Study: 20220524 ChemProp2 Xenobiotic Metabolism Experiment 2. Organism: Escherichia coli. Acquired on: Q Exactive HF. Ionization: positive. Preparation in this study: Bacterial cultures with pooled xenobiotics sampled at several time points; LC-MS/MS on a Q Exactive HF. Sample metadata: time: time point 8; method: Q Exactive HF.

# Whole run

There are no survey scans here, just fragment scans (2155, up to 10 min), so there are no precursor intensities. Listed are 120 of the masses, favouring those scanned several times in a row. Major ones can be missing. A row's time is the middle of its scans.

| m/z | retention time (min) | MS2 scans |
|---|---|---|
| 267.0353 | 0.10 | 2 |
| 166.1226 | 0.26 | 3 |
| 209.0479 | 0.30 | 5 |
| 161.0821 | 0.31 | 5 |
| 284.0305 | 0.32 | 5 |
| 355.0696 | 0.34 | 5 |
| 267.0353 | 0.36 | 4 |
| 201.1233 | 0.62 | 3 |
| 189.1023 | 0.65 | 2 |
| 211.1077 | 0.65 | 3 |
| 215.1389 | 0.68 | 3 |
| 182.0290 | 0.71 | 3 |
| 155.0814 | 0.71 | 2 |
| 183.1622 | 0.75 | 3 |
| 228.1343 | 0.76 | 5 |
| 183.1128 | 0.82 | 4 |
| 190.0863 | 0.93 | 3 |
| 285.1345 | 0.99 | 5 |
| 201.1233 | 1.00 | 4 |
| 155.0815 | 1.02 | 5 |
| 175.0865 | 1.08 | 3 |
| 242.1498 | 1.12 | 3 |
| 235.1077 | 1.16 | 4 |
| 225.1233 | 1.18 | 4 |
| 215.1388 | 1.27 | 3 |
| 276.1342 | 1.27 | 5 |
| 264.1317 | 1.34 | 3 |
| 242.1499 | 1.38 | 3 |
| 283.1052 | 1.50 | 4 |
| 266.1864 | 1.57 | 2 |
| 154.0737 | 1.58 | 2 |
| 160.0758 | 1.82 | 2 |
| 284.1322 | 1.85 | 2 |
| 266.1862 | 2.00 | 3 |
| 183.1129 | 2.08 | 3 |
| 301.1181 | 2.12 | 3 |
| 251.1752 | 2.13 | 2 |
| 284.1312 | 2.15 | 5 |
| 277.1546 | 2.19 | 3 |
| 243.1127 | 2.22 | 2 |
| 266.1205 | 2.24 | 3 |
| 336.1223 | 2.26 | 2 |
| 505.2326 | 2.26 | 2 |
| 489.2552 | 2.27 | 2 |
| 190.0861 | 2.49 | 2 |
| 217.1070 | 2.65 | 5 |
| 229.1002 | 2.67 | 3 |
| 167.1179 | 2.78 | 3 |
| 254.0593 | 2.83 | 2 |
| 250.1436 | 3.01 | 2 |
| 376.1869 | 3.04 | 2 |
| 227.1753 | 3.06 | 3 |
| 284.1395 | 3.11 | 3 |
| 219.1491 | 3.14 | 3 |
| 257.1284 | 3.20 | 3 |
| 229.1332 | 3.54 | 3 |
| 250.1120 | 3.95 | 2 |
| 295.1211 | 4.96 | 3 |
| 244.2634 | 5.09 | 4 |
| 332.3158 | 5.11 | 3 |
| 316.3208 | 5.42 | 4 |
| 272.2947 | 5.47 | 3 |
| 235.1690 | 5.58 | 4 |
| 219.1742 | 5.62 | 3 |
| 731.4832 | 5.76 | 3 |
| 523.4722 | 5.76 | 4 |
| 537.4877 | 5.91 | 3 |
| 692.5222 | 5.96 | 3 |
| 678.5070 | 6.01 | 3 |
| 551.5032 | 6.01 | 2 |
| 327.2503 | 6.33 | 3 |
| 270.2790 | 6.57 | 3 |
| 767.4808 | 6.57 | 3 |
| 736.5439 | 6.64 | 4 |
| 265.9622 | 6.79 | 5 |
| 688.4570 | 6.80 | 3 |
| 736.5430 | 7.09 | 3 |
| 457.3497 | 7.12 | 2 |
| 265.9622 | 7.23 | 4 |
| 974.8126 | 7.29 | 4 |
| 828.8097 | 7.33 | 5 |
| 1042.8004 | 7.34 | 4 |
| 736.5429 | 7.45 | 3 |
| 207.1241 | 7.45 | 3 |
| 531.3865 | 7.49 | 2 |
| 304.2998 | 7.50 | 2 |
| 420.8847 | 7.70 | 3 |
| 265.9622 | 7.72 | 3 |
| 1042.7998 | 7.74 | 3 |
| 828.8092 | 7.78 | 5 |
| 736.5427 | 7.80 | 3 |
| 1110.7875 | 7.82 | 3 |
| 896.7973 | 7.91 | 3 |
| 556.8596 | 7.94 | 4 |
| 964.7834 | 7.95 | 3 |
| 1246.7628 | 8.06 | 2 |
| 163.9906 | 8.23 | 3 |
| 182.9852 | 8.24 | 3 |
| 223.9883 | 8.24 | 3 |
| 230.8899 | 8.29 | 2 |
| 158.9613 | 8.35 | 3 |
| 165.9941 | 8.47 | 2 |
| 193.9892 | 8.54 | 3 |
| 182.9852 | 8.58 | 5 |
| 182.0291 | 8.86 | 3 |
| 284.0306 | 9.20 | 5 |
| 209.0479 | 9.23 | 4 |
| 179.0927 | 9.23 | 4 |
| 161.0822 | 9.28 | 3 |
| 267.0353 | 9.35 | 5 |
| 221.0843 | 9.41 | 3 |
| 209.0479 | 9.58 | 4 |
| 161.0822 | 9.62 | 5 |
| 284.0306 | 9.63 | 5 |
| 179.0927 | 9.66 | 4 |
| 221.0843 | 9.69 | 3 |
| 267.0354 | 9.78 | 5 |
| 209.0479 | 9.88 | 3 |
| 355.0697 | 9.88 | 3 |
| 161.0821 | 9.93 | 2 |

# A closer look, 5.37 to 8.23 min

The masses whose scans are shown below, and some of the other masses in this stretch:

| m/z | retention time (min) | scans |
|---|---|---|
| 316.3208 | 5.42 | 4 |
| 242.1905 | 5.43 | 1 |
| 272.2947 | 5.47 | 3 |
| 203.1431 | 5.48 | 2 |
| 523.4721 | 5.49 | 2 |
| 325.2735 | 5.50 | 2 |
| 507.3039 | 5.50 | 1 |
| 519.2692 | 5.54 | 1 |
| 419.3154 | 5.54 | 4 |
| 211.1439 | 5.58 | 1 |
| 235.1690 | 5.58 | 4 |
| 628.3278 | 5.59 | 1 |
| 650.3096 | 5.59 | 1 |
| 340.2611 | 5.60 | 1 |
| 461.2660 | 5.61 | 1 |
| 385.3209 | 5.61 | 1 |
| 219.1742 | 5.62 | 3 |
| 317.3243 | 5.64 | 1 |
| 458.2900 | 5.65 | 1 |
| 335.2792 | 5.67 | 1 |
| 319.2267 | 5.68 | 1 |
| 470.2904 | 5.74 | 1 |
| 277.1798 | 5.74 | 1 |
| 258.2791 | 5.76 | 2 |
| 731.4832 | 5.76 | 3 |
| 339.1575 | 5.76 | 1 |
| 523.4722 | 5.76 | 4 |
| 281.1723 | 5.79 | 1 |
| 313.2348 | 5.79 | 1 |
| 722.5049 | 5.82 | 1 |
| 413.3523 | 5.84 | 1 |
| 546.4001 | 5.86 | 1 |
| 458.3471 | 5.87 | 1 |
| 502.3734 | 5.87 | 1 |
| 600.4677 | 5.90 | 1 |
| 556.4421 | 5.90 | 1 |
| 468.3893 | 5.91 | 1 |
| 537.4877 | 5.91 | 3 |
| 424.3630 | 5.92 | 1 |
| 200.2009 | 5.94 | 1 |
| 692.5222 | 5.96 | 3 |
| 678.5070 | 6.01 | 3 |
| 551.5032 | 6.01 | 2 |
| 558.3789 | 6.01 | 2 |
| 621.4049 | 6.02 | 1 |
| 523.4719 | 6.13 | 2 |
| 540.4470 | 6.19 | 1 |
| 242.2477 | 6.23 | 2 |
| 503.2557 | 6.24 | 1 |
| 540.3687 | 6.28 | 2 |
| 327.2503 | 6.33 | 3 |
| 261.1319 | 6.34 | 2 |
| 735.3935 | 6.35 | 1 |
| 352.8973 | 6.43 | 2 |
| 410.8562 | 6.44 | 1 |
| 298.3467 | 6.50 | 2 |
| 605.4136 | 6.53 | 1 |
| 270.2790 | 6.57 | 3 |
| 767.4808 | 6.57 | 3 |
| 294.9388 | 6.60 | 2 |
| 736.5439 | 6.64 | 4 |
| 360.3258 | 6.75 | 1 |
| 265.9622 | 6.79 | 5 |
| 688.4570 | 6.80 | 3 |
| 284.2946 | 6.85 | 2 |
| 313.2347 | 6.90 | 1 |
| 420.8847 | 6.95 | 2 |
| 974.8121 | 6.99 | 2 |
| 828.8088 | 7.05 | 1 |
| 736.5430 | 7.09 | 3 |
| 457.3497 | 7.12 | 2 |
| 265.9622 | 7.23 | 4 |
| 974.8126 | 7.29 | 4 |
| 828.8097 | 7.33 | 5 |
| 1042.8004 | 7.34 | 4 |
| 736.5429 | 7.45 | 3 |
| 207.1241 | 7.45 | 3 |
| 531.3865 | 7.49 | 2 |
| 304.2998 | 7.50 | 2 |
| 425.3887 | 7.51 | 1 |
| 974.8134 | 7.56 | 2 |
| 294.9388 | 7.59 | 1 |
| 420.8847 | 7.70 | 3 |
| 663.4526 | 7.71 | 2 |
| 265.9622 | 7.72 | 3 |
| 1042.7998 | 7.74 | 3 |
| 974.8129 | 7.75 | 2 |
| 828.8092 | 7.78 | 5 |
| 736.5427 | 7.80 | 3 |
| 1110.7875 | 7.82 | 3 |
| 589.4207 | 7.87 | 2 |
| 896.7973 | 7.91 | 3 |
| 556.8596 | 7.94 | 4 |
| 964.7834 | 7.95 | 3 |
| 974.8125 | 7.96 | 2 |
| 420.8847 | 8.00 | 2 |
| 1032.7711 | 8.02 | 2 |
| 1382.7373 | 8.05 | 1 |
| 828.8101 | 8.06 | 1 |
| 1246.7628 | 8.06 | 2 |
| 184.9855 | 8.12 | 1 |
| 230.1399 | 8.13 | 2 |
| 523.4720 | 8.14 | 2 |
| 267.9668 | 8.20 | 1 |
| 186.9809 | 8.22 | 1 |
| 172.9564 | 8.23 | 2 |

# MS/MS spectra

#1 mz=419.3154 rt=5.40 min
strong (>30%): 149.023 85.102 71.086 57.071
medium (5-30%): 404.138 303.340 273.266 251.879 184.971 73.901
Ion C26H43O4+, likely [M+H]+ of C26H42O4; structure open. Estimated probability 0.97.
Fragment ions: 57.071 = C4H9+; 71.086 = C5H11+; 85.102 = C6H13+; 149.023 = C8H5O3+

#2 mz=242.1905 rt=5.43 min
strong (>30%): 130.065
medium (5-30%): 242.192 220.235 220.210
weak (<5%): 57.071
Ion C17H24N+, likely [M+H]+ of C17H23N; structure open. Estimated probability 0.79.
Candidates, with the chance of each: 1-pentyl-2,3,4,9-tetrahydro-1H-carbazole, CCCCCC1CCCc2c1[nH]c1ccccc21 as [M+H]+: 0.14; 2-octylisoquinolin-2-ium, CCCCCCCC[n+]1ccc2ccccc2c1 as [M]+: 0.05; 1-hexyl-1,2,3,4-tetrahydrocyclopenta[b]indole, CCCCCCC1CCc2[nH]c3ccccc3c21 as [M+H]+: 0.04; not listed: 0.77
Fragment ions: 130.065 = C9H8N+; 242.192 = precursor

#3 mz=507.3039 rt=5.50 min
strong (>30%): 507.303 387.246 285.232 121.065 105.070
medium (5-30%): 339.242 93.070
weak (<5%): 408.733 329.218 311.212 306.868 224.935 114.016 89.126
By mass alone: 121.065 C8H9O+, 105.070 C8H9+, 93.070 C7H9+. Formula candidates: C25H44N2NaO7+, score 0.09.

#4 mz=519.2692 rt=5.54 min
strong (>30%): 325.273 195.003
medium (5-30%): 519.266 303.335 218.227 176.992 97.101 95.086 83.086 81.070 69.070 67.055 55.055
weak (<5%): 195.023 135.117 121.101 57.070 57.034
Ion C23H45NaO9P+, likely [M+Na]+ of C23H45O9P; structure open. Estimated probability 0.95. Likely class: Glycerophospholipids.
Fragment ions: 55.055 = C4H7+; 57.034 = C3H5O+; 57.070 = C4H9+; 67.055 = C5H7+; 69.070 = C5H9+; 81.070 = C6H9+; 83.086 = C6H11+; 95.086 = C7H11+; 97.101 = C7H13+; 121.101 = C9H13+; 135.117 = C10H15+; 176.992 = C3H7NaO5P+; 195.003 = C3H9NaO6P+; 325.273 = C20H37O3+; 519.266 = precursor

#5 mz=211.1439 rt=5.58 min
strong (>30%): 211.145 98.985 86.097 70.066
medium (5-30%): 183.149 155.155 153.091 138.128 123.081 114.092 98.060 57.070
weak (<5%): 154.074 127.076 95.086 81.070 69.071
[M+H]+ of C11H18N2O2; a weak lead is Cyclo(proline-leucine), CC(C)CC1NC(=O)C2CCCN2C1=O or something close to it. Estimated probability 0.58.
Candidates for C11H18N2O2 [M+H]+, with the chance of each: Cyclo(proline-leucine), CC(C)CC1NC(=O)C2CCCN2C1=O: 0.38; CC(C)CC1C(=O)NC2CCCN2C1=O: 0.04; not listed: 0.58
Fragment ions: 57.070 = C4H9+; 69.071 = C5H9+; 70.066 = C4H8N+; 81.070 = C6H9+; 86.097 = C5H12N+; 95.086 = C7H11+; 98.060 = C5H8NO+; 114.092 = C6H12NO+; 123.081 = C8H11O+; 138.128 = C9H16N+; 153.091 = C9H13O2+; 155.155 = C9H19N2+; 183.149 = C10H19N2O+; 211.145 = precursor

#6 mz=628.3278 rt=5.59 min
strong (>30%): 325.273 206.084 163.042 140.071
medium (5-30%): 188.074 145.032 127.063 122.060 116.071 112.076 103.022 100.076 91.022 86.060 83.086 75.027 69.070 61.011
By mass alone: 140.071 C7H10NO2+, 122.060 C7H8NO+, 116.071 C5H10NO2+, 112.076 C6H10NO+, 100.076 C5H10NO+, 86.060 C4H8NO+, 83.086 C6H11+, 69.070 C5H9+.

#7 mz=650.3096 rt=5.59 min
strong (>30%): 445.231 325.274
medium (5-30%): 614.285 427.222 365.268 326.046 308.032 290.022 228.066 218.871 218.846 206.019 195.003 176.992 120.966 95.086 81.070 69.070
By mass alone: 95.086 C7H11+, 81.070 C6H9+, 69.070 C5H9+.

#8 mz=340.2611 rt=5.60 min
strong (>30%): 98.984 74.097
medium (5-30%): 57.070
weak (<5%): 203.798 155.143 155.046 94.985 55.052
By mass alone: 74.097 C4H12N+, 57.070 C4H9+. Formula candidates: C21H35NNaO+, score 0.08.

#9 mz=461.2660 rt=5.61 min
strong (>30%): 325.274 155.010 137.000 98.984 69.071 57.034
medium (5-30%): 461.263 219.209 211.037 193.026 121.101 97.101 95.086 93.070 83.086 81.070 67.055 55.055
Tentative composition C23H42O7P+. This ion alone may not settle the call. Estimated probability 0.75.
Fragment ions: 55.055 = C4H7+; 57.034 = C3H5O+; 67.055 = C5H7+; 69.071 = C5H9+; 81.070 = C6H9+; 83.086 = C6H11+; 93.070 = C7H9+; 95.086 = C7H11+; 97.101 = C7H13+; 98.984 = H4O4P+; 121.101 = C9H13+; 137.000 = C3H6O4P+; 155.010 = C3H8O5P+; 193.026 = C6H10O5P+; 211.037 = C6H12O6P+; 325.274 = C20H37O3+; 461.263 = precursor

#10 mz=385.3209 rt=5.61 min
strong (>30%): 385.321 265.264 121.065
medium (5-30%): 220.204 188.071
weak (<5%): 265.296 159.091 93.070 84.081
Tentative composition C25H41N2O+. Estimated probability 0.71.
Fragment ions: 93.070 = C7H9+; 121.065 = C8H9O+; 265.264 = C17H33N2+; 385.321 = precursor

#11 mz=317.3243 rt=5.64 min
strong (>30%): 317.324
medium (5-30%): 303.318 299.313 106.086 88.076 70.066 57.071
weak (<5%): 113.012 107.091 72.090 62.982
Ion C19H42NO2+, likely [M+H]+ of C19H41NO2; structure open. What was isolated is the M+1 isotope of that ion. Estimated probability 0.84.

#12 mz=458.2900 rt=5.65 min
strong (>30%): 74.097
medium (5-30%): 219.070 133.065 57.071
Formula candidates: C27H40NO5+, score 0.61. If C27H40NO5+: assigned ions: 133.065 C9H9O+, 74.097 C4H12N+, 57.071 C4H9+.

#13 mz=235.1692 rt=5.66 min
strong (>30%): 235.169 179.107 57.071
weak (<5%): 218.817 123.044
[M+H]+ of C15H22O2, probably 3,5-Ditert-butyl-4-hydroxybenzaldehyde, CC(C)(C)c1cc(C=O)cc(C(C)(C)C)c1O. Estimated probability 0.88.
Candidates for C15H22O2 [M+H]+, with the chance of each: 3,5-Ditert-butyl-4-hydroxybenzaldehyde, CC(C)(C)c1cc(C=O)cc(C(C)(C)C)c1O: 0.88; 3,5-Di-tert-butylsalicylaldehyde, CC(C)(C)c1cc(C=O)c(O)c(C(C)(C)C)c1: 0.06; not listed: 0.06
Fragment ions: 57.071 = C4H9+ (piece *C(C)(C)C); 123.044 = C7H7O2+; 179.107 = C11H15O2+ (piece *c1cc(C=O)cc(C(C)(C)C)c1O); 235.169 = precursor

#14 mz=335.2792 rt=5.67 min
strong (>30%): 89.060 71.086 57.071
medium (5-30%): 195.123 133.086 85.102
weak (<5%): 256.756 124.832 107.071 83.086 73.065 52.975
[M+H]+ of C18H38O5; a weak lead is 2-[2-[2-(2-decoxyethoxy)ethoxy]ethoxy]ethanol, CCCCCCCCCCOCCOCCOCCOCCO or something close to it. Estimated probability 0.70. Likely class: Organooxygen compounds.
Fragment ions: 57.071 = C4H9+; 71.086 = C5H11+; 83.086 = C6H11+; 85.102 = C6H13+; 195.123 = C8H19O5+

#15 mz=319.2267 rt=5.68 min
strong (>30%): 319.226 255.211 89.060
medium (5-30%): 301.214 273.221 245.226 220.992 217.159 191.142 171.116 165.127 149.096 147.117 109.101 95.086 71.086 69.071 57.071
Ion C20H31O3+, likely [M+H]+ of C20H30O3; structure open. A better scan would help confirm this. Estimated probability 0.86.
Fragment ions: 57.071 = C4H9+; 69.071 = C5H9+; 71.086 = C5H11+; 95.086 = C7H11+; 109.101 = C8H13+; 147.117 = C11H15+; 149.096 = C10H13O+; 165.127 = C11H17O+; 171.116 = C13H15+; 191.142 = C13H19O+; 217.159 = C15H21O+; 245.226 = C18H29+; 255.211 = C19H27+; 273.221 = C19H29O+; 319.226 = precursor

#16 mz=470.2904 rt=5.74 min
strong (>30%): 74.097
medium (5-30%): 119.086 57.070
Formula candidates: C28H40NO5+, score 0.77. The first would be C28H39NO5 as [M+H]+. If C28H40NO5+: fragments: 119.086 C9H11+, 74.097 C4H12N+, 57.070 C4H9+.

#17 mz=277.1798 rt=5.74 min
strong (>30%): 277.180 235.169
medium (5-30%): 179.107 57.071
[M+H]+ of C17H24O3; a weak lead is (2,6-ditert-butyl-4-formylphenyl) acetate, CC(=O)Oc1c(C(C)(C)C)cc(C=O)cc1C(C)(C)C or something close to it. Estimated probability 0.51.
Candidates for C17H24O3 [M+H]+, with the chance of each: (2,6-ditert-butyl-4-formylphenyl) acetate, CC(=O)Oc1c(C(C)(C)C)cc(C=O)cc1C(C)(C)C: 0.31; (2,4-ditert-butyl-6-formylphenyl) acetate, CC(=O)Oc1c(C=O)cc(C(C)(C)C)cc1C(C)(C)C: 0.05; (3,6-ditert-butyl-2-formylphenyl) acetate, CC(=O)Oc1c(C(C)(C)C)ccc(C(C)(C)C)c1C=O: 0.03; CC(=O)OC=C1C=C(C(C)(C)C)C(=O)C(C(C)(C)C)=C1: 0.03; not listed: 0.58
Fragment ions: 57.071 = C4H9+; 179.107 = C11H15O2+; 235.169 = C15H23O2+; 277.180 = precursor

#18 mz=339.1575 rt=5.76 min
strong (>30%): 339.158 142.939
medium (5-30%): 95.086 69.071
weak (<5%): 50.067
Tentative composition C15H32O2PS2+. Estimated probability 0.52.
Candidates for C15H31O2PS2 [M+H]+, with the chance of each: CCCC(CC(C)(C)CC)SP1(=S)OCC(C)(C)CO1: 0.41; not listed: 0.59
Fragment ions: 142.939 = CH4O2PS2+; 339.158 = precursor

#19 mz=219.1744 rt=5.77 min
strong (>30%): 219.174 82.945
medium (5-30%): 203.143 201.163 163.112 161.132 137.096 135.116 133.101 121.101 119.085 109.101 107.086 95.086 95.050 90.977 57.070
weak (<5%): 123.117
Composition C15H23O+; not identified further. Estimated probability 0.98.
Fragment ions: 57.070 = C4H9+; 95.050 = C6H7O+; 95.086 = C7H11+; 107.086 = C8H11+; 109.101 = C8H13+; 119.085 = C9H11+; 121.101 = C9H13+; 123.117 = C9H15+; 133.101 = C10H13+; 135.116 = C10H15+; 137.096 = C9H13O+; 161.132 = C12H17+; 163.112 = C11H15O+; 201.163 = C15H21+; 203.143 = C14H19O+; 219.174 = precursor

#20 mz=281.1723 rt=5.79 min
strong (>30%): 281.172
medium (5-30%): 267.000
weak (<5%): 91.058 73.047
Composition C14H26NaO4+; not identified further. This ion alone may not settle the call.

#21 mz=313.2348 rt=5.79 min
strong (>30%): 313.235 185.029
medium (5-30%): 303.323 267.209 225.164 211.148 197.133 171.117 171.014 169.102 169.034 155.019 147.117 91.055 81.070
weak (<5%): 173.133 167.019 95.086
Composition C16H34NaO4+; not identified further. This ion alone may not settle the call.

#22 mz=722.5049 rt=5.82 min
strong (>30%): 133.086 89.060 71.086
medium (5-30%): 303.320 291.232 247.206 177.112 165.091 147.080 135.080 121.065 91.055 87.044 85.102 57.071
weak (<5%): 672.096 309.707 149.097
[M+NH4]+ of C37H68O12; a weak lead is CCCCCCCCCc1ccc(OCCOCCOCCOCCOCCOCCOCCOCCOCCOCCOCCO)cc1 or something close to it. Estimated probability 0.53.
Candidates for C37H68O12 [M+NH4]+, with the chance of each: CCCCCCCCCc1ccc(OCCOCCOCCOCCOCCOCCOCCOCCOCCOCCOCCO)cc1: 0.37; CCCCCCC(C)(C)c1ccc(OCCOCCOCCOCCOCCOCCOCCOCCOCCOCCOCCO)cc1: 0.11; CCC(C)CCC(CC)c1ccc(OCCOCCOCCOCCOCCOCCOCCOCCOCCOCCOCCO)cc1: 0.06; not listed: 0.46
Fragment ions: 57.071 = C4H9+; 71.086 = C5H11+; 85.102 = C6H13+; 87.044 = C4H7O2+; 89.060 = C4H9O2+; 91.055 = C7H7+; 121.065 = C8H9O+; 133.086 = C6H13O3+; 135.080 = C9H11O+; 147.080 = C10H11O+; 149.097 = C10H13O+; 165.091 = C10H13O2+; 177.112 = C8H17O4+; 247.206 = C17H27O+; 291.232 = C19H31O2+

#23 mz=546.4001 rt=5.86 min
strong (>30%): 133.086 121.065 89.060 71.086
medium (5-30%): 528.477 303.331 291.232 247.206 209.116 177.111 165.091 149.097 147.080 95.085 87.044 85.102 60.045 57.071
[M+NH4]+ of C29H52O8; best candidate, uncertain: CCCCCCCCCc1ccc(OCCOCCOCCOCCOCCOCCOCCO)cc1. Estimated probability 0.53.
Candidates for C29H52O8 [M+NH4]+, with the chance of each: CCCCCCCCCc1ccc(OCCOCCOCCOCCOCCOCCOCCO)cc1: 0.53; CCCCCCC(C)(C)c1ccc(OCCOCCOCCOCCOCCOCCOCCO)cc1: 0.09; CCC(C)CCC(CC)c1ccc(OCCOCCOCCOCCOCCOCCOCCO)cc1: 0.04; not listed: 0.34
Fragment ions: 57.071 = C4H9+; 71.086 = C5H11+; 85.102 = C6H13+; 87.044 = C4H7O2+; 95.085 = C7H11+; 121.065 = C8H9O+; 147.080 = C10H11O+; 149.097 = C10H13O+; 165.091 = C10H13O2+; 247.206 = C17H27O+; 291.232 = C19H31O2+

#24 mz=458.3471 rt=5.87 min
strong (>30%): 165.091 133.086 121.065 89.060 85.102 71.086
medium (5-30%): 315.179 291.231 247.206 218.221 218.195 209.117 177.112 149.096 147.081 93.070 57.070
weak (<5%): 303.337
[M+NH4]+ of C25H44O6; a weak lead is CCCCCCCCCc1ccc(OCCOCCOCCOCCOCCO)cc1 or something close to it. Estimated probability 0.51.
Candidates for C25H44O6 [M+NH4]+, with the chance of each: CCCCCCCCCc1ccc(OCCOCCOCCOCCOCCO)cc1: 0.17; CCCCCCC(C)(C)c1ccc(OCCOCCOCCOCCOCCO)cc1: 0.13; not listed: 0.70
Fragment ions: 57.070 = C4H9+; 71.086 = C5H11+; 85.102 = C6H13+; 93.070 = C7H9+; 121.065 = C8H9O+; 147.081 = C10H11O+; 149.096 = C10H13O+; 165.091 = C10H13O2+; 209.117 = C12H17O3+; 247.206 = C17H27O+

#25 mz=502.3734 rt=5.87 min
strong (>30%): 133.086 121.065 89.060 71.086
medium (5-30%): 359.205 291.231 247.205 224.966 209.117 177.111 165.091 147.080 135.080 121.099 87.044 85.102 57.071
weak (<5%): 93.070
Ion C27H52NO7+, likely [M+NH4]+ of C27H48O7; structure open. Estimated probability 0.95. Likely class: Benzene and substituted derivatives.
Candidates for C27H48O7 [M+NH4]+, with the chance of each: CCCCCCC(C)(C)c1ccc(OCCOCCOCCOCCOCCOCCO)cc1: 0.21; CCCCCCCCCc1ccc(OCCOCCOCCOCCOCCOCCO)cc1: 0.14; not listed: 0.65
Fragment ions: 57.071 = C4H9+; 71.086 = C5H11+; 85.102 = C6H13+; 87.044 = C4H7O2+; 93.070 = C7H9+; 121.065 = C8H9O+; 135.080 = C9H11O+; 147.080 = C10H11O+; 165.091 = C10H13O2+; 209.117 = C12H17O3+; 247.205 = C17H27O+

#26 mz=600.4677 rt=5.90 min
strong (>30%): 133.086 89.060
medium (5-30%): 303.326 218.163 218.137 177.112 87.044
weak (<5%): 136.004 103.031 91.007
Likely Polidocanol, CCCCCCCCCCCCOCCOCCOCCOCCOCCOCCOCCOCCOCCO or a close isomer (C30H62O10, [M+NH4]+). Estimated probability 0.86.
Fragment ions: 87.044 = C4H7O2+; 89.060 = C4H9O2+; 133.086 = C6H13O3+; 177.112 = C8H17O4+

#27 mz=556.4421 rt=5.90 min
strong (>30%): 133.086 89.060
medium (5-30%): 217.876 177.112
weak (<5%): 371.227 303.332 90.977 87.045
Likely Octaethylene glycol monododecyl ether, CCCCCCCCCCCCOCCOCCOCCOCCOCCOCCOCCOCCO or a close isomer (C28H58O9, [M+NH4]+). Estimated probability 0.73.
Fragment ions: 89.060 = C4H9O2+; 133.086 = C6H13O3+; 177.112 = C8H17O4+

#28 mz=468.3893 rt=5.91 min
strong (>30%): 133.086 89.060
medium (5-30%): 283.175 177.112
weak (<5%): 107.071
Ion C24H54NO7+, likely [M+NH4]+ of C24H50O7; structure open. Estimated probability 0.84.
Candidates for C24H50O7 [M+NH4]+, with the chance of each: Hexaethylene glycol monododecyl ether, CCCCCCCCCCCCOCCOCCOCCOCCOCCOCCO: 0.38; CCCCCCCCCCC(C)OCCOCCOCCOCCOCCOCCO (in silico): 0.05; not listed: 0.57
Fragment ions: 283.175 = C12H27O7+

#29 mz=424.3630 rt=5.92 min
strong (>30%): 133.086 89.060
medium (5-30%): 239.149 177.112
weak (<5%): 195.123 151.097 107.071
Likely Laureth-5, CCCCCCCCCCCCOCCOCCOCCOCCOCCO or a close isomer (C22H46O6, [M+NH4]+). Estimated probability 0.77.
Candidates for C22H46O6 [M+NH4]+, with the chance of each: Laureth-5, CCCCCCCCCCCCOCCOCCOCCOCCOCCO: 0.49; CCCCCCCCCCC(C)OCCOCCOCCOCCOCCO: 0.17; CCCCCCCCCC(CC)OCCOCCOCCOCCOCCO: 0.09; CCCCCCCC(CCCC)OCCOCCOCCOCCOCCO: 0.04; not listed: 0.21
Fragment ions: 151.097 = C6H15O4+; 239.149 = C10H23O6+

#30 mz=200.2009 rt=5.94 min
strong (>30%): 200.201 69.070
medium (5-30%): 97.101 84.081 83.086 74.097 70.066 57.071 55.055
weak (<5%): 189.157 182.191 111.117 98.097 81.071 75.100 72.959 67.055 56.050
Ion C12H26NO+, likely [M+H]+ of C12H25NO; structure open. Estimated probability 0.87.
Fragment ions: 55.055 = C4H7+; 56.050 = C3H6N+; 57.071 = C4H9+; 67.055 = C5H7+; 69.070 = C5H9+; 70.066 = C4H8N+; 74.097 = C4H12N+; 81.071 = C6H9+; 83.086 = C6H11+; 84.081 = C5H10N+; 97.101 = C7H13+; 98.097 = C6H12N+; 111.117 = C8H15+; 182.191 = C12H24N+; 200.201 = precursor

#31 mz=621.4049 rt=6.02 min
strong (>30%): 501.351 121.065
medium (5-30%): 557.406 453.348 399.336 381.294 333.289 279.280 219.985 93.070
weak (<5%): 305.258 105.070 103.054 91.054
By mass alone: 121.065 C8H9O+, 93.070 C7H9+.

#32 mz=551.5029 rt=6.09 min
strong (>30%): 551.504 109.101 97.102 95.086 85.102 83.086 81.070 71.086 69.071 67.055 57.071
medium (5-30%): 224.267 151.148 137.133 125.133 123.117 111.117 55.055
Tentative composition C35H67O4+.
Fragment ions: 55.055 = C4H7+; 57.071 = C4H9+; 67.055 = C5H7+; 69.071 = C5H9+; 71.086 = C5H11+; 81.070 = C6H9+; 83.086 = C6H11+; 85.102 = C6H13+; 95.086 = C7H11+; 97.102 = C7H13+; 109.101 = C8H13+; 111.117 = C8H15+; 123.117 = C9H15+; 125.133 = C9H17+; 137.133 = C10H17+; 151.148 = C11H19+; 551.504 = precursor

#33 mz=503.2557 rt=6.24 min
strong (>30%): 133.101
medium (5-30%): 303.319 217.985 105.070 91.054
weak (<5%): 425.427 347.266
By mass alone: 133.101 C10H13+, 105.070 C8H9+, 91.054 C7H7+. Commonly read as 91.054 (benzyl or tropylium), though other structures fit. Formula candidates: C18H39N4O12+, score 0.20.

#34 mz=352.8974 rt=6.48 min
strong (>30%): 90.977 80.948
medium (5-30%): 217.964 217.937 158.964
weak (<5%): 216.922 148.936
Reads as inorganic or metal-containing ion. Estimated probability 0.80.

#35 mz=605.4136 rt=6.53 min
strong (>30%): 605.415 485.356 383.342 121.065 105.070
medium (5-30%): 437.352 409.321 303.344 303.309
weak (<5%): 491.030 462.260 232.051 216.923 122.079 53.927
By mass alone: 121.065 C8H9O+, 105.070 C8H9+. Formula candidates: C32H58N2NaO7+, score 0.42.

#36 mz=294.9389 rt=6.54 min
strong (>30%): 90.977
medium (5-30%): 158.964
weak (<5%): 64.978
Reads as salt cluster ion. Estimated probability 0.80.

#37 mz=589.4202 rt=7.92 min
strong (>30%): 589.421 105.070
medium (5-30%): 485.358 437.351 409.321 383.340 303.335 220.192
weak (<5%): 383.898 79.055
By mass alone: 105.070 C8H9+. Formula candidates: C34H57N2O6+, score 0.34.

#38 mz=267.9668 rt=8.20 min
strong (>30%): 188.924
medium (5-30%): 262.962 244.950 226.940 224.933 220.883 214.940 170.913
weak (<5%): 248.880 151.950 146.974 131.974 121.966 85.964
Reads as inorganic or metal-containing ion. Estimated probability 0.80.

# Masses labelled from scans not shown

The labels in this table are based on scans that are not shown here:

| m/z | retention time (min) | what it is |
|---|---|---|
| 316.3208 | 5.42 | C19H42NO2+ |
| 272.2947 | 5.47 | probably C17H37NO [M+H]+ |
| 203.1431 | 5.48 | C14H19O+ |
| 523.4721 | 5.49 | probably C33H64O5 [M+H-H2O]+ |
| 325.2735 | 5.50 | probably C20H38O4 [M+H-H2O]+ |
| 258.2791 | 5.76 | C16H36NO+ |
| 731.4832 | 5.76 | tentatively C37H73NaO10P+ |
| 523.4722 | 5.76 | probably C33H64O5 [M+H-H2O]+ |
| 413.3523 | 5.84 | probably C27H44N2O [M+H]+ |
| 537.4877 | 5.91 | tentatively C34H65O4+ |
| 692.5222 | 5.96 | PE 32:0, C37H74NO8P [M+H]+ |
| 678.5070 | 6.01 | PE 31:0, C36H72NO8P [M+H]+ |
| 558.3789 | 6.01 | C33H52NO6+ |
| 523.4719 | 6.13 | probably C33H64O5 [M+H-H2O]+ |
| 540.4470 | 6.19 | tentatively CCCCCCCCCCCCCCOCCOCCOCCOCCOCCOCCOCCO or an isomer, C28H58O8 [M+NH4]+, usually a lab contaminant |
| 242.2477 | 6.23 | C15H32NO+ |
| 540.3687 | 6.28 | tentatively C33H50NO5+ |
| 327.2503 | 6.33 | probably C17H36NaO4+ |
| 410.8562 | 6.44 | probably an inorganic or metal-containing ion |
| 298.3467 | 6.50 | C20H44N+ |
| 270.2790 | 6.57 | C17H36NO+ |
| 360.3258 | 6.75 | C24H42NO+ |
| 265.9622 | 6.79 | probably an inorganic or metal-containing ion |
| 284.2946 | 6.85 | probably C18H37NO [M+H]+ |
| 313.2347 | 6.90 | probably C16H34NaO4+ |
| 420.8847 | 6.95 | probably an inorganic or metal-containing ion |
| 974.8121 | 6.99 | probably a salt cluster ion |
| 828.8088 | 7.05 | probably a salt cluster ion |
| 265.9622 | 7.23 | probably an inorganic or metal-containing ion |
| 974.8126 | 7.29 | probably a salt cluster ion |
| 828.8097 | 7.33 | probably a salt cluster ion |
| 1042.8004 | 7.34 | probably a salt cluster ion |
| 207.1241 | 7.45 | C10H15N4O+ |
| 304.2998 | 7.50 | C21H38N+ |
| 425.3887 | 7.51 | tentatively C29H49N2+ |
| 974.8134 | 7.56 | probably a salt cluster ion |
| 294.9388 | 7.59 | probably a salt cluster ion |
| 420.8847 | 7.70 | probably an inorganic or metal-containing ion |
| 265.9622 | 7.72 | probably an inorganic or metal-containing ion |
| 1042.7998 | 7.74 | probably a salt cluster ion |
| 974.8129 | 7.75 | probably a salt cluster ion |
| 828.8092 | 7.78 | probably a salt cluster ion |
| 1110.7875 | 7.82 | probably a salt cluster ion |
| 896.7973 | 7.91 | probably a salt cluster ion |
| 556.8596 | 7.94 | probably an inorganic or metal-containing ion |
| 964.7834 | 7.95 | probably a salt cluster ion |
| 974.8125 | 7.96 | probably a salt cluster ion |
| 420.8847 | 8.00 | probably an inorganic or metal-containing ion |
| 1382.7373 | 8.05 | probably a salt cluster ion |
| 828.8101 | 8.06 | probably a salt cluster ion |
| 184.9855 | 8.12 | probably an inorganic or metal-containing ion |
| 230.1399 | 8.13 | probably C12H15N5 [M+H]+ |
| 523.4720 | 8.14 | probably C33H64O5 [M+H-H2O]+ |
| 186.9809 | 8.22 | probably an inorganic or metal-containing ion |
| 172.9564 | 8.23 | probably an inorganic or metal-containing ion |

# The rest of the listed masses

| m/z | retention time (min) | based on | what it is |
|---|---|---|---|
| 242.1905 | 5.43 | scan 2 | probably C17H23N [M+H]+ |
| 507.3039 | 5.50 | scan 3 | not assigned |
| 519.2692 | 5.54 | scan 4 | probably C23H45O9P [M+Na]+ |
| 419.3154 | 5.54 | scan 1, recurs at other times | probably C26H42O4 [M+H]+ (perhaps background, or a peak's tail) |
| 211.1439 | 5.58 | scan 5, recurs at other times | tentatively Cyclo(proline-leucine) or an isomer, C11H18N2O2 [M+H]+ (perhaps background, or a peak's tail) |
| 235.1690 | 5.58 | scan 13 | likely 3,5-Ditert-butyl-4-hydroxybenzaldehyde, C15H22O2 [M+H]+, usually a lab contaminant |
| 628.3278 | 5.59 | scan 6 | not assigned |
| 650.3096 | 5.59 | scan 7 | not assigned |
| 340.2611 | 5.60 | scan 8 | not assigned |
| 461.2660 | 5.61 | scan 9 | tentatively C23H42O7P+ |
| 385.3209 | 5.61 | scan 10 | tentatively C25H41N2O+ |
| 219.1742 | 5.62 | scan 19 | C15H23O+ |
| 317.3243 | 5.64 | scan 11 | perhaps an isotope peak of C19H42NO2+ |
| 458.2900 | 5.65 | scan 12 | not assigned |
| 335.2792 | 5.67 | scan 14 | tentatively 2-[2-[2-(2-decoxyethoxy)ethoxy]ethoxy]ethanol or an isomer, C18H38O5 [M+H]+, usually a lab contaminant |
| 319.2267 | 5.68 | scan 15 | probably C20H30O3 [M+H]+ |
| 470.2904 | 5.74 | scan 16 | not assigned |
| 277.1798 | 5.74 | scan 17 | tentatively (2,6-ditert-butyl-4-formylphenyl) acetate or an isomer, C17H24O3 [M+H]+, usually a lab contaminant |
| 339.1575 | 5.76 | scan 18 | tentatively C15H32O2PS2+ |
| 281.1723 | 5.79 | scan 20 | probably C14H26NaO4+ |
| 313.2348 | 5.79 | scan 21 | probably C16H34NaO4+ |
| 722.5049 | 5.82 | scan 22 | tentatively CCCCCCCCCc1ccc(OCCOCCOCCOCCOCCOCCOCCOCCOCCOCCOCCO)cc1 or an isomer, C37H68O12 [M+NH4]+, usually a lab contaminant |
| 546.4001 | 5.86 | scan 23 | tentatively CCCCCCCCCc1ccc(OCCOCCOCCOCCOCCOCCOCCO)cc1, C29H52O8 [M+NH4]+, usually a lab contaminant |
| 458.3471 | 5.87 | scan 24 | tentatively CCCCCCCCCc1ccc(OCCOCCOCCOCCOCCO)cc1 or an isomer, C25H44O6 [M+NH4]+, usually a lab contaminant |
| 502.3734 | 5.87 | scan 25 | probably C27H48O7 [M+NH4]+, in a PEG-type series, so probably a contaminant |
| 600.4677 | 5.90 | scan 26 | likely Polidocanol or an isomer, C30H62O10 [M+NH4]+, usually a lab contaminant |
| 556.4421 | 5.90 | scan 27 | likely Octaethylene glycol monododecyl ether or an isomer, C28H58O9 [M+NH4]+, usually a lab contaminant |
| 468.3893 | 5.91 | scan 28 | probably C24H50O7 [M+NH4]+, in a PEG-type series, so probably a contaminant |
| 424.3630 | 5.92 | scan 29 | likely Laureth-5 or an isomer, C22H46O6 [M+NH4]+, usually a lab contaminant |
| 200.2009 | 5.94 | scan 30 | probably C12H25NO [M+H]+ |
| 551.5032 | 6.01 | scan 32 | tentatively C35H67O4+ |
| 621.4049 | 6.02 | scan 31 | not assigned |
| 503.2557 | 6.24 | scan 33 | not assigned |
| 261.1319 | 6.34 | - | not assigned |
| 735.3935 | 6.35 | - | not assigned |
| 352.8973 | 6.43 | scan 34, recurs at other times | probably an inorganic or metal-containing ion (perhaps background, or a peak's tail) |
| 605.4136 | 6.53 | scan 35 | not assigned |
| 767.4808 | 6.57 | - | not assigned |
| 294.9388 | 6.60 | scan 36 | probably a salt cluster ion |
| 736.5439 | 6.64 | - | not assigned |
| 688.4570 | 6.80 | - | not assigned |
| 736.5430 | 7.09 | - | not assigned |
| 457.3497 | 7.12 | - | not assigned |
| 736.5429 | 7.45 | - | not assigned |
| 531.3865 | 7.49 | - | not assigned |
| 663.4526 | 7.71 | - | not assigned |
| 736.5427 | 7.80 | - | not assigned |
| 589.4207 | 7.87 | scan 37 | not assigned |
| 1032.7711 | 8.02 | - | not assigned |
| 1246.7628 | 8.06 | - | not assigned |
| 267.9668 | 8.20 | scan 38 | probably an inorganic or metal-containing ion |